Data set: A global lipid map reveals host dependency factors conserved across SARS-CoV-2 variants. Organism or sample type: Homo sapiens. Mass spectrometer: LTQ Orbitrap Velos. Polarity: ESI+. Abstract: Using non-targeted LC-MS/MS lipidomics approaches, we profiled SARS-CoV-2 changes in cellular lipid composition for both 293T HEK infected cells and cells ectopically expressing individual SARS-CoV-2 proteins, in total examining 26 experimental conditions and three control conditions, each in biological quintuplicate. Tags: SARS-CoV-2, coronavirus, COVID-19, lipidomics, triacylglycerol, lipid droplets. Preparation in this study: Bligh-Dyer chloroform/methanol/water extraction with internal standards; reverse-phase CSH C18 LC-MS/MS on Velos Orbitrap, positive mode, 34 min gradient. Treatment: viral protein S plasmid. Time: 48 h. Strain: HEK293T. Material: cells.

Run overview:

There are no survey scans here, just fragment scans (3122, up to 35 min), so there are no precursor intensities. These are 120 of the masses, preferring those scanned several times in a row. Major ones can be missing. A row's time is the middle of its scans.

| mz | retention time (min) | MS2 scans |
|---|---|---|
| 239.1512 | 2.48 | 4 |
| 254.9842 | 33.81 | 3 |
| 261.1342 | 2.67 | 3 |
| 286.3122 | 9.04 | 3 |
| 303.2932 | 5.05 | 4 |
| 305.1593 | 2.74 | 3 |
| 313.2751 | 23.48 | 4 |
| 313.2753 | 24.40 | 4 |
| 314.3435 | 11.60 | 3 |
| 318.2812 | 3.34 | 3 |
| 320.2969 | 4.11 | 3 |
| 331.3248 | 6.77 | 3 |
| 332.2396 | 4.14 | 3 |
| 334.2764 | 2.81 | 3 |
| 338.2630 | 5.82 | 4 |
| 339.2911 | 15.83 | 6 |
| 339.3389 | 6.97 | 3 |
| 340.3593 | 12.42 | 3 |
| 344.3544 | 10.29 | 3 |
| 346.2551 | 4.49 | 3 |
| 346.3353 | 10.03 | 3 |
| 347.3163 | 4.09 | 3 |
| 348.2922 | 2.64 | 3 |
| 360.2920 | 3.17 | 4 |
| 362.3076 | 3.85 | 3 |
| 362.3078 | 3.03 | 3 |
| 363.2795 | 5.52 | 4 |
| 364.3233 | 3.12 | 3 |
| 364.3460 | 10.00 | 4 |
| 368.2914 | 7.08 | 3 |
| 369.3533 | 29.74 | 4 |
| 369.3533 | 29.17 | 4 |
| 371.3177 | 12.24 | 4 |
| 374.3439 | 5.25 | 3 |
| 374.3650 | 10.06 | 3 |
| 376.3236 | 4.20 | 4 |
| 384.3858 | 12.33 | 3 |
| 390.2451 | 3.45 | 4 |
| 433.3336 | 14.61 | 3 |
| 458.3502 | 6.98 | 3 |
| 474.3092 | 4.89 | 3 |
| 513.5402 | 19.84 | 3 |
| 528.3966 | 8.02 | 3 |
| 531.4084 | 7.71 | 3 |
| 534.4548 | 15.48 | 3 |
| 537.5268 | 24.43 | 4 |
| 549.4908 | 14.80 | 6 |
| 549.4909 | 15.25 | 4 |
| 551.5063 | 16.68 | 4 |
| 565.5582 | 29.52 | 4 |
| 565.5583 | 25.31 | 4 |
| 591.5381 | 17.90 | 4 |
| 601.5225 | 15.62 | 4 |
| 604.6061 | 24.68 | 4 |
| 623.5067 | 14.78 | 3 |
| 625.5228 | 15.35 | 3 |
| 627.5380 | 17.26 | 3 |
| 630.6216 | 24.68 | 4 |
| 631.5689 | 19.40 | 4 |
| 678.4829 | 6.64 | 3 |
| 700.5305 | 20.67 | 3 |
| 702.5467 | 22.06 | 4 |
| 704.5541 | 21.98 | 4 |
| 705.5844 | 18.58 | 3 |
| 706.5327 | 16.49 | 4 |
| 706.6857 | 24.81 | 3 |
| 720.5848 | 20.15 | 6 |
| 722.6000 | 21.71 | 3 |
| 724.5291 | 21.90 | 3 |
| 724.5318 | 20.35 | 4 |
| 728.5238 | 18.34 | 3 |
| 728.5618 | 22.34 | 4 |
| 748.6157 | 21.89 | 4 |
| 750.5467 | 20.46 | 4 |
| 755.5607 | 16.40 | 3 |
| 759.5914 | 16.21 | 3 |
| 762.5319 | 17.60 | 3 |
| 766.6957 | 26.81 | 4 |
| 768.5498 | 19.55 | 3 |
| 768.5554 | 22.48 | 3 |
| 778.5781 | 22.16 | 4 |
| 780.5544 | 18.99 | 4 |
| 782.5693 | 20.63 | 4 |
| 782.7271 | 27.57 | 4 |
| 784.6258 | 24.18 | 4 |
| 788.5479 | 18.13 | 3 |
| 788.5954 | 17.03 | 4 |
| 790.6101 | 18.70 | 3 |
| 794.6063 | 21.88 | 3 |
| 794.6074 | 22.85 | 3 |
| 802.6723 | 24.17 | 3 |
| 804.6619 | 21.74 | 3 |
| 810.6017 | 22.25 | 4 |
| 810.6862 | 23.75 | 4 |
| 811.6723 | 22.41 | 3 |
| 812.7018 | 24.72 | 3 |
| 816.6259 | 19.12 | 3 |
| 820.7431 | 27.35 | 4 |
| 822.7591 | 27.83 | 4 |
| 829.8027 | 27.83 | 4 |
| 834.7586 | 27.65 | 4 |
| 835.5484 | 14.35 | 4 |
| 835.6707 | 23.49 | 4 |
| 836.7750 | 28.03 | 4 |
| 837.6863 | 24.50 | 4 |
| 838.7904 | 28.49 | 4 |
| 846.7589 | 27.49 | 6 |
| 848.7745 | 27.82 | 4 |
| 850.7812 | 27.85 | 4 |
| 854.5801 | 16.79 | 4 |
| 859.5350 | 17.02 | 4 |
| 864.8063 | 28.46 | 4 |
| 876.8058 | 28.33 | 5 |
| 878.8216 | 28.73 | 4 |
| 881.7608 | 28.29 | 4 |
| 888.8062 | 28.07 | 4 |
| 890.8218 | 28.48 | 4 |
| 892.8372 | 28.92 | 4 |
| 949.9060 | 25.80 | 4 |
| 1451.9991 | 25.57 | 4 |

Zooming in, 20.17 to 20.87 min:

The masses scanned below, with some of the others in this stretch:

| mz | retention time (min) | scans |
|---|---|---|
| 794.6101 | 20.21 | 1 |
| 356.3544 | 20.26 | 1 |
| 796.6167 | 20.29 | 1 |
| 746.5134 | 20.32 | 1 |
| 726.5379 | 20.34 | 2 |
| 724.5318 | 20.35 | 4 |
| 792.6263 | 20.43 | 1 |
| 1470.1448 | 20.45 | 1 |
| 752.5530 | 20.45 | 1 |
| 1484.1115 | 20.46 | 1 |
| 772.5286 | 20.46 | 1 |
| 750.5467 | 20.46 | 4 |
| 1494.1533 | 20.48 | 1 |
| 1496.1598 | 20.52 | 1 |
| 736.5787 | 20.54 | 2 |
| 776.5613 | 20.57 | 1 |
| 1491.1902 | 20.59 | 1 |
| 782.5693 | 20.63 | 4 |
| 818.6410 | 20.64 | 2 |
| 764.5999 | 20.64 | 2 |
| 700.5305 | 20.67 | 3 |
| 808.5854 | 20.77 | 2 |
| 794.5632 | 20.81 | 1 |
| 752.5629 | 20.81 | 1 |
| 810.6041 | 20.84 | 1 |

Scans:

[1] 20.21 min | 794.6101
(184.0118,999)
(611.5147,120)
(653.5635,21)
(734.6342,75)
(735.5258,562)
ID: Best ion formula, uncertain: C46H85NO7P+.

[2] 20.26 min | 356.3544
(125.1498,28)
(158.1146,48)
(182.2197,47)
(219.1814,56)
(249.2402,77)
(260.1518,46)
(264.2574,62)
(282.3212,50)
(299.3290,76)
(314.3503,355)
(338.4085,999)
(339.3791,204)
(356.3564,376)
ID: Best ion formula, uncertain: C22H46NO2+. Some main peaks are unassigned, so the spectrum may be mixed.

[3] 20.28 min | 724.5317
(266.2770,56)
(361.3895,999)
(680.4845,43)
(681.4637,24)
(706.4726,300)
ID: Best ion formula, uncertain: C41H75NO7P+. Some main peaks are unassigned, so the spectrum may be mixed.

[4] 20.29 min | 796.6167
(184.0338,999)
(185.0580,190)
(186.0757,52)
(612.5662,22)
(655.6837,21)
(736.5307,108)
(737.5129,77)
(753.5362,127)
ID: Best ion formula, uncertain: C46H85NO7P+. The selected precursor is its M+2 isotope peak.

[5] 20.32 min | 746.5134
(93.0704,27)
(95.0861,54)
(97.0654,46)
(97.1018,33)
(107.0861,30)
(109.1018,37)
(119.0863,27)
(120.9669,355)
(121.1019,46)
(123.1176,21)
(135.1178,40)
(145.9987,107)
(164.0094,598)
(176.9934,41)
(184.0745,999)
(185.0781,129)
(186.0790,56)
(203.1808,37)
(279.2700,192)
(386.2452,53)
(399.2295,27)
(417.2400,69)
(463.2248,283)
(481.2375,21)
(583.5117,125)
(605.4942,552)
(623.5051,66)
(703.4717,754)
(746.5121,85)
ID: Best ion formula, uncertain: C41H74NNaO7P+. Confidence 0.71. Class: Glycerophospholipids. A better scan would help confirm this.
Annotated peaks:
  746.5121 = C41H74NNaO7P+ (precursor)
  703.4717 = C39H69NaO7P+ loss of C2H5N
  583.5117 = C39H67O3+
  463.2248 = C23H37NaO6P+
  417.2400 = C19H39NaO6P+
  386.2452 = C18H38NNaO4P+
  279.2700 = C19H35O+
  176.9934 = C3H7NaO5P+
  164.0094 = C2H8NNaO4P+
  145.9987 = C2H6NNaO3P+
  121.1019 = C9H13+
  97.0654 = C6H9O+
  95.0861 = C7H11+

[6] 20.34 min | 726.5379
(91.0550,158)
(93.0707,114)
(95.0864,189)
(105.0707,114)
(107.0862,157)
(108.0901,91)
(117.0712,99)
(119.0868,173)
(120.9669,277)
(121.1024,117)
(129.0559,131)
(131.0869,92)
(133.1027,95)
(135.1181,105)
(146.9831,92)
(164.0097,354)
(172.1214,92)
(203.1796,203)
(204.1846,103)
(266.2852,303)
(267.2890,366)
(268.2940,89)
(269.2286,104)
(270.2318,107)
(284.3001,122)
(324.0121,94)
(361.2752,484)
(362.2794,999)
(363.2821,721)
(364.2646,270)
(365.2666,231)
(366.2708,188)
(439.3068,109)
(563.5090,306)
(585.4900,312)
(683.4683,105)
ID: Best ion formula, uncertain: C41H75NO7P+. The selected precursor is its M+2 isotope peak. Confidence 0.77.

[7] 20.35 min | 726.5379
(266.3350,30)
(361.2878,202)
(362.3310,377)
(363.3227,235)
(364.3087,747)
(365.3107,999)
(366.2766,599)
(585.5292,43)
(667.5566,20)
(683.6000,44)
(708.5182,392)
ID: Best ion formula, uncertain: C41H75NO7P+. The selected precursor is its M+2 isotope peak.

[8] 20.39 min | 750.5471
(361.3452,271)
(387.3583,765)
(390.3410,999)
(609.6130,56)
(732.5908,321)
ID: Best ion formula, uncertain: C43H77NO7P+. A better scan would help confirm this.

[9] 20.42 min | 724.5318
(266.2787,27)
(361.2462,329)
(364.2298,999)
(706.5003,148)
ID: Best ion formula, uncertain: C41H75NO7P+. A better scan would help confirm this. Confidence 0.83.
Annotated peaks:
  364.2298 = C24H30NO2+

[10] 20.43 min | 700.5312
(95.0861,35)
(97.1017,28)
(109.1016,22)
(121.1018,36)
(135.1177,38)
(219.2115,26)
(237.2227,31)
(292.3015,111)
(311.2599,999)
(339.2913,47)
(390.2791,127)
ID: Likely the lipid PE O-34:3 (C39H74NO7P, [M+H]+). Confidence 0.88.
Annotated peaks:
  390.2791 = C20H41NO4P+
  339.2913 = C21H39O3+
  311.2599 = C19H35O3+
  292.3015 = C20H38N+

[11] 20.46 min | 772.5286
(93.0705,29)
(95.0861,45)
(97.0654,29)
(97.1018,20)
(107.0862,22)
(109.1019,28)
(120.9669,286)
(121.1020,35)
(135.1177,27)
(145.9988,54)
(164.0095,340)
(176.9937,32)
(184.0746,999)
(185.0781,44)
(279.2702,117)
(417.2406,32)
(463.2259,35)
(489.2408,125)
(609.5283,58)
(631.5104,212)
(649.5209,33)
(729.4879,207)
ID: Best ion formula, uncertain: C43H76NNaO7P+. Confidence 0.76. Class: Glycerophospholipids.
Annotated peaks:
  729.4879 = C41H71NaO7P+ loss of C2H5N
  609.5283 = C41H69O3+
  489.2408 = C25H39NaO6P+
  279.2702 = C19H35O+
  164.0095 = C2H8NNaO4P+
  145.9988 = C2H6NNaO3P+
  95.0861 = C7H11+

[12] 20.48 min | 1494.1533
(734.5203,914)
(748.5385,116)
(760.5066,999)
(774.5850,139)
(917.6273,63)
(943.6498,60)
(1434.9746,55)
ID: Best ion formula, uncertain: C80H164N2NaO16P2+. This ion alone may not settle the call. Some main peaks are unassigned, so the spectrum may be mixed.

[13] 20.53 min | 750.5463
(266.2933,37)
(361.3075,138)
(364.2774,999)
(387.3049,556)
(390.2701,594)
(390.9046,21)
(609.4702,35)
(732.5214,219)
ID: Best ion formula, uncertain: C43H77NO7P+. Confidence 0.90. Class: Glycerophospholipids.
Annotated peaks:
  387.3049 = C22H44O3P+

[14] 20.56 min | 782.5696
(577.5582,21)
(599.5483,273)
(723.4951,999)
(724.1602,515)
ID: Likely the lipid PC O-34:2;O (C42H82NO8P, [M+Na]+). Confidence 0.81.
Annotated peaks:
  723.4951 = C39H73NaO8P+ loss of C3H9N

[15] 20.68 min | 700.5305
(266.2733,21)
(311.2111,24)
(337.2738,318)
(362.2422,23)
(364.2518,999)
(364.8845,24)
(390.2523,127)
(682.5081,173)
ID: Composition C39H75NO7P+; not identified further. A better scan would help confirm this.

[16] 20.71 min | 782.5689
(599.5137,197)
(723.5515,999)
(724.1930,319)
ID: Best ion formula, uncertain: C42H82NNaO8P+. A better scan would help confirm this.

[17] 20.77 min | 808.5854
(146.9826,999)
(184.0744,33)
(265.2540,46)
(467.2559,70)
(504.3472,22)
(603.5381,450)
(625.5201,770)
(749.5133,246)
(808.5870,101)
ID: Composition C44H84NNaO8P+; not identified further. Confidence 0.95. Class: Glycerophospholipids.
Annotated peaks:
  808.5870 = C44H84NNaO8P+ (precursor)
  749.5133 = C41H75NaO8P+ loss of C3H9N
  603.5381 = C39H71O4+
  467.2559 = C23H41NaO6P+
  265.2540 = C18H33O+
  146.9826 = C2H5NaO4P+

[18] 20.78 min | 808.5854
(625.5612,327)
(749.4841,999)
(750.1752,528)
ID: Best ion formula, uncertain: C44H84NNaO8P+. A better scan would help confirm this. Some main peaks are unassigned, so the spectrum may be mixed.

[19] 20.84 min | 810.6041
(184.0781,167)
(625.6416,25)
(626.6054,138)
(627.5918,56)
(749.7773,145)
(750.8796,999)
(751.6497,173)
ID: Best ion formula, uncertain: C46H85NO8P+. Some main peaks are unassigned, so the spectrum may be mixed.

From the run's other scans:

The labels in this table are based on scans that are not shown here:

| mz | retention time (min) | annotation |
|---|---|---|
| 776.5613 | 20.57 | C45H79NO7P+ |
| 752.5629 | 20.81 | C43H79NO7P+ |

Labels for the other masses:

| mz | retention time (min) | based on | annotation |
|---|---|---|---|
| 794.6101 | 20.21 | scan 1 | tentatively C46H85NO7P+ |
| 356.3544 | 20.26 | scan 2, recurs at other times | tentatively C22H46NO2+ (the spectrum may be mixed) (perhaps background, or a peak's tail) |
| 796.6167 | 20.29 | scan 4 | perhaps an isotope peak of C46H85NO7P+ |
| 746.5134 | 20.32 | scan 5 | tentatively C41H74NNaO7P+ |
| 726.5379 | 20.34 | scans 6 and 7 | perhaps an isotope peak of C41H75NO7P+ |
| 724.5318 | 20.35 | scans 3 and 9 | tentatively C41H75NO7P+ (the spectrum may be mixed) |
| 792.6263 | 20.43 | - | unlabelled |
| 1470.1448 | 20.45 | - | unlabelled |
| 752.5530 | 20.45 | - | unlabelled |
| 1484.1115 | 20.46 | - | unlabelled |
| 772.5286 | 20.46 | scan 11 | tentatively C43H76NNaO7P+ |
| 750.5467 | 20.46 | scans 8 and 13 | tentatively C43H77NO7P+ |
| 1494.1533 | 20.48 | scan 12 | tentatively C80H164N2NaO16P2+ (the spectrum may be mixed) |
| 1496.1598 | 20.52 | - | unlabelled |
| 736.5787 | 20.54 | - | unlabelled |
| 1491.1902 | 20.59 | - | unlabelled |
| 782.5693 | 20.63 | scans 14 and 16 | likely PC O-34:2;O, C42H82NO8P [M+Na]+ |
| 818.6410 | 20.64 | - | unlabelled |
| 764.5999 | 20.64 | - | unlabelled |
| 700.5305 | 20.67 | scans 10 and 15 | likely PE O-34:3, C39H74NO7P [M+H]+ |
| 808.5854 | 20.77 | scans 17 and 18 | C44H84NNaO8P+ |
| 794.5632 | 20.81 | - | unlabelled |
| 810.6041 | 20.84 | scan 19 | tentatively C46H85NO8P+ (the spectrum may be mixed) |